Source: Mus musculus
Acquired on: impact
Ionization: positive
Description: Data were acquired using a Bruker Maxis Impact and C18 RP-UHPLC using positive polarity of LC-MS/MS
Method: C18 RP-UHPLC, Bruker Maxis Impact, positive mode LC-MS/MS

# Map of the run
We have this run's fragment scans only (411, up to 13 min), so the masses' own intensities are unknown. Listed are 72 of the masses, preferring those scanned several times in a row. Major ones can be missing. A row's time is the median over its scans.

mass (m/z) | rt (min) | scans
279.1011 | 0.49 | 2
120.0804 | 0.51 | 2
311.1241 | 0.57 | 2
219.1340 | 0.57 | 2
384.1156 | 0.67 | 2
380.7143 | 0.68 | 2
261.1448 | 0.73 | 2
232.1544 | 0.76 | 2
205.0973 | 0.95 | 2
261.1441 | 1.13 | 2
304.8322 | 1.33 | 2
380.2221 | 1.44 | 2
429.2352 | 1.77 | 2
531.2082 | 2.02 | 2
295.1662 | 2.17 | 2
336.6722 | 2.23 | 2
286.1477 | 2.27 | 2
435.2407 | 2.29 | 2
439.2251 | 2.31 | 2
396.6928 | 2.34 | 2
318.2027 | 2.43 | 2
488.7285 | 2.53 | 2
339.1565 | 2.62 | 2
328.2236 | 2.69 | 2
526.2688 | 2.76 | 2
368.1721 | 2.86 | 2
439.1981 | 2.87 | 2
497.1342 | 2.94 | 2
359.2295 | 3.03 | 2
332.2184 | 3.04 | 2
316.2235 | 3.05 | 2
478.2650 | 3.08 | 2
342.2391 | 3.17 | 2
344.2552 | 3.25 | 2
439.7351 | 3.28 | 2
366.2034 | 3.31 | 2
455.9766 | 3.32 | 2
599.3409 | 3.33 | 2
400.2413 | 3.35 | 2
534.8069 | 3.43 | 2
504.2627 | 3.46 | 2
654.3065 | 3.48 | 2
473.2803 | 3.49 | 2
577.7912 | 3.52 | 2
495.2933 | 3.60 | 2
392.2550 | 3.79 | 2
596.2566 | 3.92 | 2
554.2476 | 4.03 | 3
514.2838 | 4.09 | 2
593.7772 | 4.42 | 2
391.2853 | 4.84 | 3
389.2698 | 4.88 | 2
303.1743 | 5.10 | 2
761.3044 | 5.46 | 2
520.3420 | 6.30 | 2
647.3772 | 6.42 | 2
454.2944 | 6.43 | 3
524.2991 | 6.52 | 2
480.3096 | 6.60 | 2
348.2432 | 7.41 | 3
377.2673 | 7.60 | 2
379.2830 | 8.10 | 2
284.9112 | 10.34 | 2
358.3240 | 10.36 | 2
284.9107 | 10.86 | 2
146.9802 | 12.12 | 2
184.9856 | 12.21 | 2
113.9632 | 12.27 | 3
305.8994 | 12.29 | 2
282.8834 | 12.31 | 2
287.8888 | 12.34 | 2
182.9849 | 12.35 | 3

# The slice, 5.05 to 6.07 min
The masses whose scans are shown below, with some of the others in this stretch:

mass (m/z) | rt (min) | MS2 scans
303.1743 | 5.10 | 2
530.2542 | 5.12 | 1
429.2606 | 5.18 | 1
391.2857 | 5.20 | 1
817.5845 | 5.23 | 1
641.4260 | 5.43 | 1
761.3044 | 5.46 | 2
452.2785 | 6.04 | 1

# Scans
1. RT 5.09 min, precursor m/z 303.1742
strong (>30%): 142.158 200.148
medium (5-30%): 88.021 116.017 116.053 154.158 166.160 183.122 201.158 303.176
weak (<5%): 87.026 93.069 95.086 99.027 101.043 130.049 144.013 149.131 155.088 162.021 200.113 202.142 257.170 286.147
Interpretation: The ion is C14H27N2O3S+.

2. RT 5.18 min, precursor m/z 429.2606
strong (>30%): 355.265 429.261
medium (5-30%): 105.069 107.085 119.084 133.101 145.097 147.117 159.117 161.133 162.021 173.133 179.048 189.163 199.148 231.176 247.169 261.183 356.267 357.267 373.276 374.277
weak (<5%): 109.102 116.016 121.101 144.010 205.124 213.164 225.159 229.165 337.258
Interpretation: Best ion formula, uncertain: C24H38NaO5+. A better scan would help confirm this.

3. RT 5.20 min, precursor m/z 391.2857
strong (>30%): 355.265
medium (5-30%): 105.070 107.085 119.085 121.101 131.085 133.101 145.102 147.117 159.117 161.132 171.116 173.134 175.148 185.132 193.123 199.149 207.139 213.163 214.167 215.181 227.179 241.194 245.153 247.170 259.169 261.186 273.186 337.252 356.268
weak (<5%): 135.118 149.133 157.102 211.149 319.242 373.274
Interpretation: [M+H-H2O]+ of cholic acid (C24H40O5); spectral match. CC(CCC(=O)O)C1CCC2C3C(O)CC4CC(O)CCC4(C)C3CC(O)C12C Alternative with the same formula: Cygnocholic acid (CC(CCC(=O)O)C1CC(O)C2C3C(O)CC4CC(O)CCC4(C)C3CCC12C). Class: Lipids and lipid-like molecules / Steroids and steroid derivatives.
Annotated peaks:
105.070 = C8H9+
107.085 = C8H11+
119.085 = C9H11+
121.101 = C9H13+
131.085 = C10H11+
133.101 = C10H13+
145.102 = C11H13+
147.117 = C11H15+
149.133 = C11H17+
159.117 = C12H15+
161.132 = C12H17+
171.116 = C13H15+
175.148 = C13H19+
185.132 = C14H17+
199.149 = C15H19+
207.139 = C13H19O2+
213.163 = C16H21+
227.179 = C17H23+
241.194 = C18H25+
245.153 = C16H21O2+
259.169 = C17H23O2+
261.186 = C17H25O2+
273.186 = C18H25O2+
319.242 = C24H31+
337.252 = C24H33O+

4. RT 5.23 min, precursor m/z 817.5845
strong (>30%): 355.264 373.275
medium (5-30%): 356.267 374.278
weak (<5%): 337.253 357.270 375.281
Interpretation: Elutes with scan 3, and together they fit one molecule, C24H40O5, as [M+H-H2O]+ there and [2M+H]+ here. That would make the ion C48H81O10+.
Annotated peaks:
355.264 = C24H35O2+

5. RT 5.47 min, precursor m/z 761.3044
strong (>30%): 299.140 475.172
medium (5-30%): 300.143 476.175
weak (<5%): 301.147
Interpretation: Tentatively Bilirubin glucuronide, C=CC1=C(C)C(=Cc2[nH]c(Cc3[nH]c(C=C4NC(=O)C(C)=C4C=C)c(C)c3CCC(=O)O)c(CCC(=O)OC3OC(C(=O)O)C(O)C(O)C3O)c2C)NC1=O or a related isomer (C39H44N4O12, [M+H]+). Class: Tetrapyrroles and derivatives.
Possible structures for C39H44N4O12 [M+H]+ (probability):
Bilirubin glucuronide, C=CC1=C(C)C(=Cc2[nH]c(Cc3[nH]c(C=C4NC(=O)C(C)=C4C=C)c(C)c3CCC(=O)O)c(CCC(=O)OC3OC(C(=O)O)C(O)C(O)C3O)c2C)NC1=O: 0.23
mono(glucosyluronic acid)bilirubin, C=CC1=C(C)C(=Cc2[nH]c(Cc3[nH]c(C=C4NC(=O)C(C)=C4C=C)c(C)c3CCC(=O)OC3OC(C(=O)O)C(O)C(O)C3O)c(CCC(=O)O)c2C)NC1=O: 0.21
C=CC1=C(C)C(=Cc2[nH]c(Cc3[nH]c(C=C4NC(=O)C(C)=C4C=C)c(C)c3CCC(=O)O)c(CCC(=O)OC3C(O)C(O)OC(C(=O)O)C3O)c2C)NC1=O: 0.03
C=CC1=C(C)C(=Cc2[nH]c(Cc3[nH]c(C=C4NC(=O)C(C)=C4C=C)c(C)c3CCC(=O)O)c(CCC(=O)OC3C(O)OC(C(=O)O)C(O)C3O)c2C)NC1=O: 0.03
not listed: 0.50
Annotated peaks:
299.140 = C17H19N2O3+

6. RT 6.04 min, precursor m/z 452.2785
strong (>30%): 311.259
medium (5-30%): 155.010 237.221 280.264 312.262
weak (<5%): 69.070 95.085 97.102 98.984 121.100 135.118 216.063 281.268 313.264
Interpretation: LPE 16:1, C21H42NO7P, [M+H]+; lysophosphatidylethanolamine by its class-specific fragments. Double-bond position and branching are not determined.
Annotated peaks:
155.010 = C3H8O5P+
237.221 = C16H29O+
280.264 = C18H34NO+
311.259 = C19H35O3+

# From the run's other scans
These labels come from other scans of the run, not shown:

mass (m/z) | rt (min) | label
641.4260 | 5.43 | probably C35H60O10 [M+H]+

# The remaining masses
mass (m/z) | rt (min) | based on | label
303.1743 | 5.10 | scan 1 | probably C14H27N2O3S+
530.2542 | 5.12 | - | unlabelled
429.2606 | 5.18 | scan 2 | tentatively C24H38NaO5+
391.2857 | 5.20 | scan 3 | putatively cholic acid or an isomer, C24H40O5 [M+H-H2O]+
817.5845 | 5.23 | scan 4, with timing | probably [2M+H]+ of the molecule that gives 391.2857 (putatively cholic acid or an isomer)
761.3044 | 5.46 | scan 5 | tentatively Bilirubin glucuronide or an isomer, C39H44N4O12 [M+H]+
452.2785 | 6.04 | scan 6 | LPE 16:1, C21H42NO7P [M+H]+

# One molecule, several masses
- At 5.20 min, 2 masses probably come from one molecule, putatively cholic acid or an isomer (C24H40O5): 391.2857 [M+H-H2O]+ and 817.5845 [2M+H]+.